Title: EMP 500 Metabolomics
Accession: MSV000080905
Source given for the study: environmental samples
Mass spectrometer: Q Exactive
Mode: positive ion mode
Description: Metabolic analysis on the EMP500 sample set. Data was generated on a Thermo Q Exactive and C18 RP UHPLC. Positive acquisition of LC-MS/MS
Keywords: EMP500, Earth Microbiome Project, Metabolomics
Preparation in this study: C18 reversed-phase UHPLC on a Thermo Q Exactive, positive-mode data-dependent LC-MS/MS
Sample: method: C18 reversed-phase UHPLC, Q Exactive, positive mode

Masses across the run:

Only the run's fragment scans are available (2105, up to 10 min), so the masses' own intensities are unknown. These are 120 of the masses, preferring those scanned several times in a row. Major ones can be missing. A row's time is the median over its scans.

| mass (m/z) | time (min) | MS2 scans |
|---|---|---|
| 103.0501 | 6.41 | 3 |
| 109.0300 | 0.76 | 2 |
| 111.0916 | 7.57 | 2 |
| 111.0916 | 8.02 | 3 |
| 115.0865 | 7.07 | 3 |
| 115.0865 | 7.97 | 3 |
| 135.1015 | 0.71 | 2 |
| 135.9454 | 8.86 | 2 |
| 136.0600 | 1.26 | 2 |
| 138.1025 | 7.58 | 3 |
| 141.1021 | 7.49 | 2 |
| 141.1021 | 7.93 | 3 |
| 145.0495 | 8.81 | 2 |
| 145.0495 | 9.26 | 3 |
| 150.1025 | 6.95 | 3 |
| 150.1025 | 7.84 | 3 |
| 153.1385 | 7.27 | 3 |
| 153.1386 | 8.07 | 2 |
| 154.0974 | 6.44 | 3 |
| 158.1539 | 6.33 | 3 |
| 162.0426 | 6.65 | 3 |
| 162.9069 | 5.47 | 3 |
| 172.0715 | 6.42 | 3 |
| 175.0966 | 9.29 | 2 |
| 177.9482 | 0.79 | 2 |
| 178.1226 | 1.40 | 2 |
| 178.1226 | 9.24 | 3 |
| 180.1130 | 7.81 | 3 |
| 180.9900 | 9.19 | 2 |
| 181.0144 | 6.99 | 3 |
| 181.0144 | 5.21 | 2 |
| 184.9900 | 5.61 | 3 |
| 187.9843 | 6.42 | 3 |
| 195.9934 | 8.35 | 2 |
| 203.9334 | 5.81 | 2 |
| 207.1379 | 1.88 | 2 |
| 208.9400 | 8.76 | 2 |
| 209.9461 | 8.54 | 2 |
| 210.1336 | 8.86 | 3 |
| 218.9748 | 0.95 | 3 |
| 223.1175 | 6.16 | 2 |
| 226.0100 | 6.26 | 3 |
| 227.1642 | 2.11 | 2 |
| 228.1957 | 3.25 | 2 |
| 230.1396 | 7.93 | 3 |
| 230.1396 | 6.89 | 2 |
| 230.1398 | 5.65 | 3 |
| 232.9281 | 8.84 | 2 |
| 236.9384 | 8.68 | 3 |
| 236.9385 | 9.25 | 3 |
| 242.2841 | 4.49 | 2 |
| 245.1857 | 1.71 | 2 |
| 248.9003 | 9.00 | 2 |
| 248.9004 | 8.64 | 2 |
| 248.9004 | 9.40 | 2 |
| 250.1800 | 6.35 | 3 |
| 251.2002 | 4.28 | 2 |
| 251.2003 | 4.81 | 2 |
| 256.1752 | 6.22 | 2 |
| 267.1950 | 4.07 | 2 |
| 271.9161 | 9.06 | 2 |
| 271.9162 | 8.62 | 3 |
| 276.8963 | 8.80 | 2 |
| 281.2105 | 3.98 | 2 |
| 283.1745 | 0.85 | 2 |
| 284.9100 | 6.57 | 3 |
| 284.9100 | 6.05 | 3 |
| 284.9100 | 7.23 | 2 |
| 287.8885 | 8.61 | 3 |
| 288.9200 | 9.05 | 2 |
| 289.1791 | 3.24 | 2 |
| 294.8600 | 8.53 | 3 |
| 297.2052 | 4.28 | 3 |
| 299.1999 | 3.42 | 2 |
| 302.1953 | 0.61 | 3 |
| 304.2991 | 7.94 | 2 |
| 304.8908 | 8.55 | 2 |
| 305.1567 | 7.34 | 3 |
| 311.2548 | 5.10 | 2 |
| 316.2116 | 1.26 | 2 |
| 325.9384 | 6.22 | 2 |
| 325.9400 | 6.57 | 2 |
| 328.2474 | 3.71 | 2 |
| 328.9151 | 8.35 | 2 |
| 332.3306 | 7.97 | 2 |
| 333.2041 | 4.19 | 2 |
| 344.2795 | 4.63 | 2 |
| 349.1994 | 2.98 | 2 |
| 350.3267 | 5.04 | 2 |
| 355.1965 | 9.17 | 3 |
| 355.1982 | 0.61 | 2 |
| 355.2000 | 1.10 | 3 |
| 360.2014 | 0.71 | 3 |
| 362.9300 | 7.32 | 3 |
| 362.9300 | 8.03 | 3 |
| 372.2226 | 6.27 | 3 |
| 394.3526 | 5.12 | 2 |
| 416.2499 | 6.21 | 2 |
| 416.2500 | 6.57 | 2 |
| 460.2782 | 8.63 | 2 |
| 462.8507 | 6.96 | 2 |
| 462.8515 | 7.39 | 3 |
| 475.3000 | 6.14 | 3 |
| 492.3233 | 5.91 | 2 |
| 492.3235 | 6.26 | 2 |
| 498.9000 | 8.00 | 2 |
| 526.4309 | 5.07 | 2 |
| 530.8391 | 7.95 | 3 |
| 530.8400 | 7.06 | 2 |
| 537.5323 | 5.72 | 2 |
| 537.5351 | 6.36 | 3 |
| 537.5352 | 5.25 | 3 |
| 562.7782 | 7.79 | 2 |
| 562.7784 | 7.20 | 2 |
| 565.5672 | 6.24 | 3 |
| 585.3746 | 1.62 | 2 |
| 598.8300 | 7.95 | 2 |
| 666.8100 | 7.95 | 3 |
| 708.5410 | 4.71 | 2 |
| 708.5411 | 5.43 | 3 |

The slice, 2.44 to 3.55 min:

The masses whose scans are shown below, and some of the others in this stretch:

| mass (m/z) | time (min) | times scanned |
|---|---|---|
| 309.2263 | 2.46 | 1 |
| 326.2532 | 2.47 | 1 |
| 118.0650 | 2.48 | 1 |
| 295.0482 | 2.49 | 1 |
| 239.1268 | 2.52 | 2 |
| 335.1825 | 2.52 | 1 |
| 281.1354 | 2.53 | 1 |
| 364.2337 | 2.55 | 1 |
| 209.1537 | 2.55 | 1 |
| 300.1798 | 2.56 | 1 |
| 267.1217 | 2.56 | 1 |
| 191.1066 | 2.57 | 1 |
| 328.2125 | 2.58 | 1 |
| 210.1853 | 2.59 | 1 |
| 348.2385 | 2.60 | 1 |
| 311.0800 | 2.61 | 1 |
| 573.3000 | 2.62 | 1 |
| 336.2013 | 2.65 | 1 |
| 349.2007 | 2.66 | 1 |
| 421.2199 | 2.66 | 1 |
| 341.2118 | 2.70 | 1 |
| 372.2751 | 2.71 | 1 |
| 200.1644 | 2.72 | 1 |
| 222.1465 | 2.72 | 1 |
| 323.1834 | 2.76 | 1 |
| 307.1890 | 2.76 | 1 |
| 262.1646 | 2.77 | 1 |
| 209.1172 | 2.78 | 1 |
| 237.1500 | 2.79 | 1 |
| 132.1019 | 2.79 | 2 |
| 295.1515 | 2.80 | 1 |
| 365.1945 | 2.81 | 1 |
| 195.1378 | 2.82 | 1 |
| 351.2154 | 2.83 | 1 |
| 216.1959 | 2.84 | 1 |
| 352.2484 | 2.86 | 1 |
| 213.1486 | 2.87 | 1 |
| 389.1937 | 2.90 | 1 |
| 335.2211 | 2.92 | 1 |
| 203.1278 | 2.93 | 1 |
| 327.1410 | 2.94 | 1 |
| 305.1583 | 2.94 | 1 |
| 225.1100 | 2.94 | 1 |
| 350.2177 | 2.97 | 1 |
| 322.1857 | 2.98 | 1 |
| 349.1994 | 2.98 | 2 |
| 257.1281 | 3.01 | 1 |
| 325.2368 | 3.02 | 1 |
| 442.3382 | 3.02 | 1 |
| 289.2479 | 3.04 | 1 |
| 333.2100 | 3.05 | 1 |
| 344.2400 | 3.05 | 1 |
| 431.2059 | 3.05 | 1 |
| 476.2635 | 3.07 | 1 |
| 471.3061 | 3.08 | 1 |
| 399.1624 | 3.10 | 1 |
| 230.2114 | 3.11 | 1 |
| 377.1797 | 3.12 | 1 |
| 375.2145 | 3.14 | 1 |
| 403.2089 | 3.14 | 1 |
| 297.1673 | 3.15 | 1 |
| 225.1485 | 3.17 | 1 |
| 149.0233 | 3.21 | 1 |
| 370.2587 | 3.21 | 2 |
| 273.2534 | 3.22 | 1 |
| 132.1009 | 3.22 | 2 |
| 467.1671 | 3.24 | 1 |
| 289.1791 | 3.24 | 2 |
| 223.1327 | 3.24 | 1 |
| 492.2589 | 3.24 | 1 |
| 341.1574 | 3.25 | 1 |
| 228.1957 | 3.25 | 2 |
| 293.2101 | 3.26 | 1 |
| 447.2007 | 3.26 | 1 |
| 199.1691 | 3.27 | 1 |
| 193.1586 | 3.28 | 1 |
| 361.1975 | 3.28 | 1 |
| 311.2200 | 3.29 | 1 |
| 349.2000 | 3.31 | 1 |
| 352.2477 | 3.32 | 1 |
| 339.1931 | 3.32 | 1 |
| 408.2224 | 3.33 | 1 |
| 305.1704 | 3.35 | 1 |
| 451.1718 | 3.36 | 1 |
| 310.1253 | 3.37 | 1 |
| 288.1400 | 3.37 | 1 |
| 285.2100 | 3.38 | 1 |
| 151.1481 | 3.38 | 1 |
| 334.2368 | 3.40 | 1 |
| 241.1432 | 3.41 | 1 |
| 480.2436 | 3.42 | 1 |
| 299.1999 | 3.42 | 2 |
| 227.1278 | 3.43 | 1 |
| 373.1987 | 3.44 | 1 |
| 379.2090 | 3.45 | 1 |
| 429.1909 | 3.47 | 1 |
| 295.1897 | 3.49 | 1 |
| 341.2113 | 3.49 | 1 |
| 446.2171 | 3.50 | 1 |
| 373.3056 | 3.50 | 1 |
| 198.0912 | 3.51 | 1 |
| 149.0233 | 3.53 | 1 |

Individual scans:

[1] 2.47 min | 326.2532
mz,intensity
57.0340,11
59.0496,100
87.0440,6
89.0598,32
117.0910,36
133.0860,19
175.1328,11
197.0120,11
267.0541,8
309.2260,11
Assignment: Likely PPG (5), CC(O)COC(C)COC(C)COC(C)COC(C)CO or a close isomer (C15H32O6, [M+NH4]+). Estimated probability 0.72. Likely class: Organooxygen compounds.
Peaks: 57.0340 C3H5O+ | 59.0496 C3H7O+ | 87.0440 C4H7O2+ | 89.0598 C4H9O2+ | 117.0910 C6H13O2+ | 133.0860 C6H13O3+ | 175.1328 C9H19O3+ | 309.2260 C15H33O6+ (loss of NH3)
Structure candidates for C15H32O6 [M+NH4]+, most likely first: PPG (5), CC(O)COC(C)COC(C)COC(C)COC(C)CO 0.36 | OCCCOCCCOCCCOCCCOCCCO 0.29 | something else 0.35

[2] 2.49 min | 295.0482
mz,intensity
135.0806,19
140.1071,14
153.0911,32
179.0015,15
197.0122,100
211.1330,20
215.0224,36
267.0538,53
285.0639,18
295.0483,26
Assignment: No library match. No confident formula. Mass differences fit CO to 267.0538. Small ions: 135.0806 C9H11O+.

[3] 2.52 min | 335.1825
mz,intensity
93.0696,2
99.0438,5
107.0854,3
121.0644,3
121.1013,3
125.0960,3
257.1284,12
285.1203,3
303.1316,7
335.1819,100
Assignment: Tentative composition C17H28NaO5+. This scan alone may not settle the call. Estimated probability 0.81.
Peaks: 93.0696 C7H9+ | 99.0438 C5H7O2+ | 107.0854 C8H11+ | 121.0644 C8H9O+ | 121.1013 C9H13+ | 125.0960 C8H13O+ | 335.1819 C17H28NaO5+ precursor
Structure candidates for C17H28O5 [M+Na]+, most likely first: Arteether, CCOC1OC2OC3(C)CCC4C(C)CCC(C1C)C24OO3 0.25 | something else 0.75

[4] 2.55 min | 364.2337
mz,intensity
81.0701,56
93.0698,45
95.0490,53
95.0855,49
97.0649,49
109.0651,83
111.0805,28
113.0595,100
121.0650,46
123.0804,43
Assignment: Tentative composition C18H30N5O3+. This ion alone may not settle the call. Estimated probability 0.53.
Peaks: 81.0701 C6H9+ | 93.0698 C7H9+ | 95.0490 C6H7O+ | 95.0855 C7H11+ | 97.0649 C6H9O+ | 109.0651 C7H9O+ | 111.0805 C7H11O+ | 113.0595 C6H9O2+ | 121.0650 C8H9O+ | 123.0804 C8H11O+

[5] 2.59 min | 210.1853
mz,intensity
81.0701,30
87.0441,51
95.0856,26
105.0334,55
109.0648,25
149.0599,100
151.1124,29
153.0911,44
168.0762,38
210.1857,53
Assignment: The ion is C13H24NO+. This ion alone may not settle the call.

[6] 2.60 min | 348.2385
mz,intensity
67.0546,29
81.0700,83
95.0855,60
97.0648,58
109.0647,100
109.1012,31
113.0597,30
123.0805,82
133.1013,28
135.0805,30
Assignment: Tentative composition C17H34NO6+. This ion alone may not settle the call. Estimated probability 0.79.
Peaks: 67.0546 C5H7+ | 81.0700 C6H9+ | 95.0855 C7H11+ | 97.0648 C6H9O+ | 109.0647 C7H9O+ | 109.1012 C8H13+ | 113.0597 C6H9O2+ | 123.0805 C8H11O+ | 133.1013 C10H13+ | 135.0805 C9H11O+

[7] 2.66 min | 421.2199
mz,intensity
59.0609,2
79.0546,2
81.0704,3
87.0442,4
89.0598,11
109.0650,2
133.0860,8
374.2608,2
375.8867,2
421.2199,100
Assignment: Tentative composition C21H34NaO7+. This ion alone may not settle the call. Estimated probability 0.53.
Peaks: 79.0546 C6H7+ | 81.0704 C6H9+ | 87.0442 C4H7O2+ | 89.0598 C4H9O2+ | 109.0650 C7H9O+ | 133.0860 C6H13O3+ | 421.2199 C21H34NaO7+ precursor

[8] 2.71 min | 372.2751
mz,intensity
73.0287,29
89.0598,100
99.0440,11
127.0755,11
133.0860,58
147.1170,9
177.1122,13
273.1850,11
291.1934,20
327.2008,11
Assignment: Tentative composition C20H38NO5+. Estimated probability 0.59.
Peaks: 73.0287 C3H5O2+ | 99.0440 C5H7O2+ | 127.0755 C7H11O2+ | 147.1170 C11H15+ | 273.1850 C18H25O2+

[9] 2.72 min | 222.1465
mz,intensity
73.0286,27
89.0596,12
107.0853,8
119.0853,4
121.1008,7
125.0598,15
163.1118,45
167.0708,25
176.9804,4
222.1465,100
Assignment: Tentative composition C11H21NNaO2+. This ion alone may not settle the call. Estimated probability 0.86.
Peaks: 73.0286 C3H5O2+ (loss of C8H16NNa) | 107.0853 C8H11+ | 119.0853 C9H11+ | 121.1008 C9H13+ | 125.0598 C7H9O2+ | 163.1118 C11H15O+ | 222.1465 C11H21NNaO2+ precursor

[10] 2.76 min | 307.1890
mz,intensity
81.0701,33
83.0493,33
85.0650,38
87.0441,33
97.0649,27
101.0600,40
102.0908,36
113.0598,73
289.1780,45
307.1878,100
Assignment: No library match. No confident formula. Mass differences fit H2O to 289.1780. Small ions: 113.0598 C6H9O2+, 101.0600 C5H9O2+, 97.0649 C6H9O+, 87.0441 C4H7O2+, 85.0650 C5H9O+, 83.0493 C5H7O+, 81.0701 C6H9+.

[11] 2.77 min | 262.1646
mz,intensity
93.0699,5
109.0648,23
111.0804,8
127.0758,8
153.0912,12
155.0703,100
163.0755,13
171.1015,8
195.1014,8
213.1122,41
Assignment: Ion C12H24NO5+, likely [M+NH4]+ of C12H20O5; structure open. Much of the strong signal is not assigned to this ion.

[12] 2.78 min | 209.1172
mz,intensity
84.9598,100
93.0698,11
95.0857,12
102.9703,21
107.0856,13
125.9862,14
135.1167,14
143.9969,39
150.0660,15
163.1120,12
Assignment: Tentative composition C12H17O3+. Much of the strong signal is not assigned to this ion.

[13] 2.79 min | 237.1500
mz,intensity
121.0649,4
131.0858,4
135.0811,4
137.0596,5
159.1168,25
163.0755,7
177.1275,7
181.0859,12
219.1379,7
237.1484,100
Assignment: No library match. No confident formula. Small ions: 159.1168 C12H15+, 135.0811 C9H11O+, 131.0858 C10H11+, 121.0649 C8H9O+.

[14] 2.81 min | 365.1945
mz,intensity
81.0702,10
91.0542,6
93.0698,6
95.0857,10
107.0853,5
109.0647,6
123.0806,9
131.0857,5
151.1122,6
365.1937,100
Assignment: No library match. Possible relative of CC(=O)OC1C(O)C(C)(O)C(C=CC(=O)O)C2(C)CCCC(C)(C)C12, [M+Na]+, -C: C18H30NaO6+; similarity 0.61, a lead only. Ranked ion formulas (unconfirmed): C20H29O6+ 0.86. Top candidate: [M+H]+ of C20H28O6. Assuming C20H29O6+: assigned product ions: 151.1122 C10H15O+, 131.0857 C10H11+, 123.0806 C8H11O+, 109.0647 C7H9O+, 107.0853 C8H11+, 95.0857 C7H11+, 93.0698 C7H9+, 91.0542 C7H7+, 81.0702 C6H9+.

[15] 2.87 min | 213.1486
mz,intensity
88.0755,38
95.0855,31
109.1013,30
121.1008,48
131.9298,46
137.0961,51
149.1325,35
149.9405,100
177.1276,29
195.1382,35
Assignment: Ion C12H21O3+, likely [M+H]+ of C12H20O3; structure open. Estimated probability 0.85.
Peaks: 95.0855 C7H11+ (loss of C5H10O3) | 109.1013 C8H13+ (loss of C4H8O3) | 121.1008 C9H13+ (loss of C3H8O3) | 137.0961 C9H13O+ (loss of C3H8O2) | 149.1325 C11H17+ (loss of CH2O2 + H2O) | 177.1276 C12H17O+ (loss of 2 H2O) | 195.1382 C12H19O2+ (loss of H2O)

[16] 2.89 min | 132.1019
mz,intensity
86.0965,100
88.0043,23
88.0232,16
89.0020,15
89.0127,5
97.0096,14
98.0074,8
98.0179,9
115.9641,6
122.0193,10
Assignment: [M+H]+ of C6H13NO2; a weak lead is Leucine, CC(C)CC(N)C(=O)O or something close to it. Estimated probability 0.52. Likely class: Carboxylic acids and derivatives.
Peaks: 86.0965 C5H12N+ (loss of CH2O2)

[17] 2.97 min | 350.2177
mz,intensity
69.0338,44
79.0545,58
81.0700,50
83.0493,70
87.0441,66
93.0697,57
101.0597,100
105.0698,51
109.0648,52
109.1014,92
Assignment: Ion C16H32NO7+, likely [M+NH4]+ of C16H28O7; structure open. This scan alone may not settle the call. Estimated probability 0.72.
Peaks: 69.0338 C4H5O+ | 79.0545 C6H7+ | 81.0700 C6H9+ | 83.0493 C5H7O+ | 87.0441 C4H7O2+ | 93.0697 C7H9+ | 101.0597 C5H9O2+ | 105.0698 C8H9+ | 109.0648 C7H9O+ | 109.1014 C8H13+

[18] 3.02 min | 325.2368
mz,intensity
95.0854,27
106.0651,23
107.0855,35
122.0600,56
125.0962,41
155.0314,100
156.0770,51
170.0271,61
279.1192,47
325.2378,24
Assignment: The ion is C19H33O4+. This scan alone may not settle the call.

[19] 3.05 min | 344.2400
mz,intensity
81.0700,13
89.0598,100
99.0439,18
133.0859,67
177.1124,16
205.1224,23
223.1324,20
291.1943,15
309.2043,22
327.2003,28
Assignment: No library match. No confident formula. Small ions: 133.0859 C6H13O3+, 99.0439 C5H7O2+, 89.0598 C4H9O2+, 81.0700 C6H9+. Possible markers: 133.0859 (polyethylene glycol unit), 89.0598 (polyethylene glycol unit).

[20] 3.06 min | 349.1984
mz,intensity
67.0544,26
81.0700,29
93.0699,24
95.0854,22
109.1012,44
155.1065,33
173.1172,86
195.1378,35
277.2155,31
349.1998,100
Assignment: Tentative composition C18H30NaO5+. Estimated probability 0.67.
Peaks: 67.0544 C5H7+ | 81.0700 C6H9+ | 93.0699 C7H9+ | 95.0854 C7H11+ | 109.1012 C8H13+ | 155.1065 C9H15O2+ (loss of C9H15NaO3) | 173.1172 C9H17O3+ (loss of C9H13NaO2) | 195.1378 C12H19O2+ (loss of C6H11NaO3) | 349.1998 C18H30NaO5+ precursor

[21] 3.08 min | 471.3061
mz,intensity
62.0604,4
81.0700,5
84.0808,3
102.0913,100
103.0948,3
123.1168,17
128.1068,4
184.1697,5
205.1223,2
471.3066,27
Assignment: Tentative composition C24H43N2O7+. Estimated probability 0.80.
Peaks: 81.0700 C6H9+ | 102.0913 C5H12NO+ | 123.1168 C9H15+ | 128.1068 C7H14NO+ | 184.1697 C11H22NO+ | 471.3066 C24H43N2O7+ precursor

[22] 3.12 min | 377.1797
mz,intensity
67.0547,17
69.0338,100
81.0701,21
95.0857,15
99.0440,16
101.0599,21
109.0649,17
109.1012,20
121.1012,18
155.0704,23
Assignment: Ion C17H29O9+, likely [M+H]+ of C17H28O9; structure open. Estimated probability 0.88. Likely class: Carboxylic acids and derivatives. This scan alone may not settle the call.
Peaks: 67.0547 C5H7+ | 69.0338 C4H5O+ | 81.0701 C6H9+ | 95.0857 C7H11+ | 99.0440 C5H7O2+ | 101.0599 C5H9O2+ | 109.0649 C7H9O+ | 109.1012 C8H13+ | 121.1012 C9H13+ | 155.0704 C8H11O3+
Structure candidates for C17H28O9 [M+H]+, most likely first: COC(=O)CC(C)OC(=O)CC(C)OC(=O)CC(C)OC(=O)CC(C)O (in silico) 0.12 | COC(C)CC(=O)OC(C)CC(=O)OC(C)CC(=O)OC(C)CC(=O)O (in silico) 0.03 | something else 0.85

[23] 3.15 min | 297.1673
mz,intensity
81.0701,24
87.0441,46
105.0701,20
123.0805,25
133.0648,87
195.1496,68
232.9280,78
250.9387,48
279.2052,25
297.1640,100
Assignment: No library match. No confident formula. Small ions: 105.0701 C8H9+, 87.0441 C4H7O2+, 81.0701 C6H9+.

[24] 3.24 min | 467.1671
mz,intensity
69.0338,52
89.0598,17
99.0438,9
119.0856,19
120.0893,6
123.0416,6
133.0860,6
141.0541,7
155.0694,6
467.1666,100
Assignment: Tentative composition C24H28NaO8+. Estimated probability 0.70.
Peaks: 69.0338 C4H5O+ | 89.0598 C4H9O2+ | 99.0438 C5H7O2+ | 119.0856 C9H11+ | 123.0416 C5H8NaO2+ | 133.0860 C6H13O3+ | 141.0541 C7H9O3+ | 155.0694 C8H11O3+ | 467.1666 C24H28NaO8+ precursor

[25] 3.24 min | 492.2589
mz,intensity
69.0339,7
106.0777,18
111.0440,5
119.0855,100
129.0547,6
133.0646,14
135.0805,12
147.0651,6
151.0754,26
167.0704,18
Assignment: Tentative composition C26H38NO8+. Estimated probability 0.51.
Peaks: 69.0339 C4H5O+ | 106.0777 C8H10+• | 111.0440 C6H7O2+ | 119.0855 C9H11+ | 129.0547 C6H9O3+ | 133.0646 C9H9O+ | 135.0805 C9H11O+ | 147.0651 C6H11O4+ | 151.0754 C9H11O2+ | 167.0704 C9H11O3+

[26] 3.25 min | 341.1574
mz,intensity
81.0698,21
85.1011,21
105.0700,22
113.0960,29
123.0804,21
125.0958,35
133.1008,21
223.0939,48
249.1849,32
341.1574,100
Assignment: Ion C15H26NaO7+, likely [M+Na]+ of C15H26O7; structure open. This scan alone may not settle the call. Estimated probability 0.91.
Peaks: 81.0698 C6H9+ | 85.1011 C6H13+ | 105.0700 C8H9+ | 113.0960 C7H13O+ | 123.0804 C8H11O+ | 125.0958 C8H13O+ | 133.1008 C10H13+ | 223.0939 C10H16NaO4+ (loss of C5H10O3) | 341.1574 C15H26NaO7+ precursor

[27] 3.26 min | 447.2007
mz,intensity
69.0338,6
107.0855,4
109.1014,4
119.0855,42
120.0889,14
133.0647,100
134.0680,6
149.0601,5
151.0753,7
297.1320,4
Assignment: Ion C24H31O8+, likely [M+H]+ of C24H30O8; structure open. Estimated probability 0.72.
Peaks: 69.0338 C4H5O+ | 107.0855 C8H11+ | 119.0855 C9H11+ | 133.0647 C9H9O+ | 149.0601 C9H9O2+ | 151.0753 C9H11O2+ | 297.1320 C15H21O6+ (loss of C9H10O2)
Structure candidates for C24H30O8 [M+H]+, most likely first: COc1ccc(C2OC3COC(c4ccc(C)c(C)c4)OC3C(C(O)CO)O2)cc1OC 0.12 | COc1ccc(C2OCC3OC(c4ccc(C)c(C)c4)OC(C(O)CO)C3O2)cc1OC 0.09 | something else 0.79

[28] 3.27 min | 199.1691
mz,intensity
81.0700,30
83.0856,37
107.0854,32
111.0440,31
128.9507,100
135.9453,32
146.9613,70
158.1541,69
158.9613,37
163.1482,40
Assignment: The ion is C12H23O2+. Much of the strong signal is not assigned to this ion.

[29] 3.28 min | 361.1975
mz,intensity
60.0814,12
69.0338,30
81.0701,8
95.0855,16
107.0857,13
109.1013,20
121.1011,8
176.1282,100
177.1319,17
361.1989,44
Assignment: Tentative composition C19H30NaO5+. This ion alone may not settle the call.

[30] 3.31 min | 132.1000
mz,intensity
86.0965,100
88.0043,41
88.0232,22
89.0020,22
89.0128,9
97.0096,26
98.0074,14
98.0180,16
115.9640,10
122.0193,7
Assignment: The ion is C6H14NO2+. Much of the strong signal is not assigned to this ion.

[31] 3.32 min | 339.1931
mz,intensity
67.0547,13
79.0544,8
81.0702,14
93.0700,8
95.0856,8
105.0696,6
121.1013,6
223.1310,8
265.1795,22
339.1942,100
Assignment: Tentative composition C20H28NaO3+. Estimated probability 0.86.
Peaks: 67.0547 C5H7+ | 79.0544 C6H7+ | 81.0702 C6H9+ | 93.0700 C7H9+ | 95.0856 C7H11+ | 105.0696 C8H9+ | 121.1013 C9H13+ | 223.1310 C11H20NaO3+ (loss of C9H8) | 265.1795 C16H25O3+ (loss of C4H3Na) | 339.1942 C20H28NaO3+ precursor

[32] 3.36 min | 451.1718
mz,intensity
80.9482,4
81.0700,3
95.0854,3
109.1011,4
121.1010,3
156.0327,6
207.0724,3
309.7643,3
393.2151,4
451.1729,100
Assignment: Tentative composition C24H28NaO7+. This ion alone may not settle the call.

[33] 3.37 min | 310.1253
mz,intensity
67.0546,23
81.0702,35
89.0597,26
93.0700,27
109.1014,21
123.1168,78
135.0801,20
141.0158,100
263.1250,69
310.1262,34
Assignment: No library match. No confident formula. Small ions: 123.1168 C9H15+, 109.1014 C8H13+, 93.0700 C7H9+, 89.0597 C4H9O2+, 81.0702 C6H9+, 67.0546 C5H7+. Possible markers: 89.0597 (polyethylene glycol unit).

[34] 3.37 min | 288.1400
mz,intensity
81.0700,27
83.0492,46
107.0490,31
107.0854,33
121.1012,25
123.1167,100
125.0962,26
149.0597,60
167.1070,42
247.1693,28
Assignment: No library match. No confident formula. Small ions: 167.1070 C10H15O2+, 125.0962 C8H13O+, 123.1167 C9H15+, 121.1012 C9H13+, 107.0854 C8H11+, 107.0490 C7H7O+, 83.0492 C5H7O+, 81.0700 C6H9+.

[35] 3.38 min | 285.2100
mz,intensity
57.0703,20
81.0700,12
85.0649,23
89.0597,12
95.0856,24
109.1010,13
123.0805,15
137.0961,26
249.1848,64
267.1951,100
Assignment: Tentative composition C12H30NO6+. The selected precursor is its M+1 isotope peak. Estimated probability 0.52.

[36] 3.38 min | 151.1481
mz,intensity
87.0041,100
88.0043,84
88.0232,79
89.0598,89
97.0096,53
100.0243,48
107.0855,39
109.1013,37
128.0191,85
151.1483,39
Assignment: The ion is C11H19+. This scan alone may not settle the call. Much of the strong signal is not assigned to this ion.

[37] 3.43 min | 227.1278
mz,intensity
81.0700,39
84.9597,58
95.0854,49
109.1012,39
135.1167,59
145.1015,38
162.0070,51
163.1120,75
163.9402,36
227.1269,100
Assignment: Tentative composition C12H19O4+. Estimated probability 0.72.
Peaks: 81.0700 C6H9+ (loss of C6H10O4) | 95.0854 C7H11+ (loss of C5H8O4) | 109.1012 C8H13+ (loss of C4H6O4) | 135.1167 C10H15+ (loss of C2H4O4) | 145.1015 C11H13+ | 163.1120 C11H15O+ (loss of CH2O2 + H2O) | 227.1269 C12H19O4+ precursor

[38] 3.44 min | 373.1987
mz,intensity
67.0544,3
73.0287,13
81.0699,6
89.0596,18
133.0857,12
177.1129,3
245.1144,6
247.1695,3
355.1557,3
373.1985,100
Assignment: Tentative composition C20H30NaO5+. Estimated probability 0.78.
Peaks: 67.0544 C5H7+ | 73.0287 C3H5O2+ | 81.0699 C6H9+ | 245.1144 C13H18NaO3+ (loss of C7H12O2) | 247.1695 C16H23O2+ (loss of C4H7NaO3) | 373.1985 C20H30NaO5+ precursor

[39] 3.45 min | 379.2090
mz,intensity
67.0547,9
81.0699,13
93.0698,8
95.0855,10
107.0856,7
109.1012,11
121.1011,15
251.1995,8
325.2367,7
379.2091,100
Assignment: Tentative composition C19H32NaO6+. This ion alone may not settle the call. Estimated probability 0.71.
Peaks: 67.0547 C5H7+ | 81.0699 C6H9+ | 93.0698 C7H9+ | 95.0855 C7H11+ | 107.0856 C8H11+ | 109.1012 C8H13+ | 121.1011 C9H13+ | 251.1995 C16H27O2+ (loss of C3H5NaO4) | 379.2091 C19H32NaO6+ precursor

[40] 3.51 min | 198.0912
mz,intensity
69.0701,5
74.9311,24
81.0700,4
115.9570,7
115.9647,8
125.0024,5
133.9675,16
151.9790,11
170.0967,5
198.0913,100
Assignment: Probably not a sample metabolite as such: calcium adduct ion, CaC7H16N3O+. Estimated probability 0.53.

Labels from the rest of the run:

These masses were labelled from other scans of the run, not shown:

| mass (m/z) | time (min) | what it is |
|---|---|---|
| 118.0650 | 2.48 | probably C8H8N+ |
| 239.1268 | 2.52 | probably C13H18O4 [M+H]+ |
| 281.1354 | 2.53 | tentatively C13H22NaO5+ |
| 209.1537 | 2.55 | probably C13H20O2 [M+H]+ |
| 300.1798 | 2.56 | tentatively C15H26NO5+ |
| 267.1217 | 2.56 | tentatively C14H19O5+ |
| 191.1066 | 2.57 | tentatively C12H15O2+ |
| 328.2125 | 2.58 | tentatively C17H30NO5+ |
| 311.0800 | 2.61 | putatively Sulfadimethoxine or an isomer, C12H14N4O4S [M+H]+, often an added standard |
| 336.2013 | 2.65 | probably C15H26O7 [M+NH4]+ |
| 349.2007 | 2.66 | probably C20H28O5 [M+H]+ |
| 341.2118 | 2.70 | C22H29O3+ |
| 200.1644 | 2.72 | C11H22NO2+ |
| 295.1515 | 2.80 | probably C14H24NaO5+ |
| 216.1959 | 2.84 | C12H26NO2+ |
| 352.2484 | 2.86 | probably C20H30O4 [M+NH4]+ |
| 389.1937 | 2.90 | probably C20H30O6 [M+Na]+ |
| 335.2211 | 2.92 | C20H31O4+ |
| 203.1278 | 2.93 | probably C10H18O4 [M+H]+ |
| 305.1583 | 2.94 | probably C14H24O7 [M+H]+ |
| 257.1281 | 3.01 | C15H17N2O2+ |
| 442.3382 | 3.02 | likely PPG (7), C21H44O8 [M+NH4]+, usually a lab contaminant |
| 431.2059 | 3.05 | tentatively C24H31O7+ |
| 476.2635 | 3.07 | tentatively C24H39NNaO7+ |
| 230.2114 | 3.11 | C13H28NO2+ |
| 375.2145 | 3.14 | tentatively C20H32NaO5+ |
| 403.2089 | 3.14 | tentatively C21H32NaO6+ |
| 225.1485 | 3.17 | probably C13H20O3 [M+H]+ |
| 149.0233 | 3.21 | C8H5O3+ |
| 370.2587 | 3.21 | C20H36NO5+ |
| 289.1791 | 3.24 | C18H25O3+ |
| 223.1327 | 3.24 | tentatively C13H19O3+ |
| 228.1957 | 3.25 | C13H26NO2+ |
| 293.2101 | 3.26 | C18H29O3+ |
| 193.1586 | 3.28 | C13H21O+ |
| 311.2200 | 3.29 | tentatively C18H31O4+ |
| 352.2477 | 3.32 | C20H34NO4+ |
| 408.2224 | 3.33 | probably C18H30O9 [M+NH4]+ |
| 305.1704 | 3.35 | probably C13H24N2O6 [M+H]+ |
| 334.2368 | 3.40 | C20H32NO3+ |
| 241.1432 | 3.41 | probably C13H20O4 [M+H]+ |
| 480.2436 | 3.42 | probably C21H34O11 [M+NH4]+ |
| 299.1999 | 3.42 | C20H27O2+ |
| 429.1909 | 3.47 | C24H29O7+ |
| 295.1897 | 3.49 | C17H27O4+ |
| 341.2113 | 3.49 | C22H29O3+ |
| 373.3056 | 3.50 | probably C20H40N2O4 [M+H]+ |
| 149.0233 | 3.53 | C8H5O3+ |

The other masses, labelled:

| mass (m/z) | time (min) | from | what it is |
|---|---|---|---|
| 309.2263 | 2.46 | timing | probably [M+H]+ of the molecule that gives 326.2532 (likely PPG (5) or an isomer), usually a lab contaminant |
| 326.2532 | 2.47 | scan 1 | likely PPG (5) or an isomer, C15H32O6 [M+NH4]+, usually a lab contaminant |
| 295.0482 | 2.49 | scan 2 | not assigned |
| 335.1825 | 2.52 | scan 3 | tentatively C17H28NaO5+ |
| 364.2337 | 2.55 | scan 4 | tentatively C18H30N5O3+ |
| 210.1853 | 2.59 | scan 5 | probably C13H24NO+ |
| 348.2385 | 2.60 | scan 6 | tentatively C17H34NO6+ |
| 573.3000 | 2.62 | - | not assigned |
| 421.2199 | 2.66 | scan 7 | tentatively C21H34NaO7+ |
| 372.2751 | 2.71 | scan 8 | tentatively C20H38NO5+ |
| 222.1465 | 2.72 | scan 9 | tentatively C11H21NNaO2+ |
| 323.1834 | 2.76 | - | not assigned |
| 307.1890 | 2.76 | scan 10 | not assigned |
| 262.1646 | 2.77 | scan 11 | probably C12H20O5 [M+NH4]+ (the spectrum may be mixed) |
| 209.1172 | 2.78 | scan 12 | tentatively C12H17O3+ (the spectrum may be mixed) |
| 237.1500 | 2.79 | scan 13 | not assigned |
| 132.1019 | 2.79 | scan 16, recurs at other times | tentatively Leucine or an isomer, C6H13NO2 [M+H]+ (perhaps background, or a peak's tail) |
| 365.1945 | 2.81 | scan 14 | not assigned |
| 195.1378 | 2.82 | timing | probably [M+H-H2O]+ of the molecule that gives 213.1486 (C12H20O3) |
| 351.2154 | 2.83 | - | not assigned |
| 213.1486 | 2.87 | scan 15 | probably C12H20O3 [M+H]+ |
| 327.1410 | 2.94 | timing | probably [M+Na]+ of the molecule that gives 305.1583 (C14H24O7) |
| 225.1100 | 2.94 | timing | probably [M+Na]+ of the molecule that gives 203.1278 (C10H18O4) |
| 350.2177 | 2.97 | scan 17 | probably C16H28O7 [M+NH4]+ |
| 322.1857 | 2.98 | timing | probably [M+NH4]+ of the molecule that gives 305.1583 (C14H24O7) |
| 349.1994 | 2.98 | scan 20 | tentatively C18H30NaO5+ |
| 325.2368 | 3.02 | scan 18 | probably C19H33O4+ |
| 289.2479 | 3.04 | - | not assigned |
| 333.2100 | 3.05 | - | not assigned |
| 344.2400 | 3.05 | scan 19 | not assigned |
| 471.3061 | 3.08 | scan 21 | tentatively C24H43N2O7+ |
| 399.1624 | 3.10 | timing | probably [M+Na]+ of the molecule that gives 377.1797 (C17H28O9) |
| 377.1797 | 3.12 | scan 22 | probably C17H28O9 [M+H]+ |
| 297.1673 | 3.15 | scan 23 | not assigned |
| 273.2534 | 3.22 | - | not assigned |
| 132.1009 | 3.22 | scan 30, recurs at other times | probably C6H14NO2+ (the spectrum may be mixed) (perhaps background, or a peak's tail) |
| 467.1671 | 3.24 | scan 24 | tentatively C24H28NaO8+ |
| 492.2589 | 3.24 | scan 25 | tentatively C26H38NO8+ |
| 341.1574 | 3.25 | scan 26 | probably C15H26O7 [M+Na]+ |
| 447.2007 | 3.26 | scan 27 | probably C24H30O8 [M+H]+ |
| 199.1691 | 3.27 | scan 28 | probably C12H23O2+ (the spectrum may be mixed) |
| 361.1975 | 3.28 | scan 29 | tentatively C19H30NaO5+ |
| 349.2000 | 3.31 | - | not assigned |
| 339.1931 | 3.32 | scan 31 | tentatively C20H28NaO3+ |
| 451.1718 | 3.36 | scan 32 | tentatively C24H28NaO7+ |
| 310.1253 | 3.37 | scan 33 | not assigned |
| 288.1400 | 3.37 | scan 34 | not assigned |
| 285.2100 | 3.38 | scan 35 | perhaps an isotope peak of C12H30NO6+ |
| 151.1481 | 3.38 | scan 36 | probably C11H19+ (the spectrum may be mixed) |
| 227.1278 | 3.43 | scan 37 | tentatively C12H19O4+ |
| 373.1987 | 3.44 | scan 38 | tentatively C20H30NaO5+ |
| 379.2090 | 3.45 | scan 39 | tentatively C19H32NaO6+ |
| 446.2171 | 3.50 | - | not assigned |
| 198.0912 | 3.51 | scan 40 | probably a calcium adduct ion |

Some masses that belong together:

- At 2.47 min, 2 masses probably come from one molecule, likely PPG (5) or an isomer (C15H32O6), usually a lab contaminant: 326.2532 [M+NH4]+ and 309.2263 [M+H]+.
- At 2.87 min, 2 masses probably come from one molecule, C12H20O3: 213.1486 [M+H]+ and 195.1378 [M+H-H2O]+.
- At 2.93 min, 2 masses probably come from one molecule, C10H18O4: 203.1278 [M+H]+ and 225.1100 [M+Na]+.
- At 2.94 min, 3 masses probably come from one molecule, C14H24O7: 305.1583 [M+H]+, 327.1410 [M+Na]+ and 322.1857 [M+NH4]+.
- At 3.12 min, 2 masses probably come from one molecule, C17H28O9: 377.1797 [M+H]+ and 399.1624 [M+Na]+.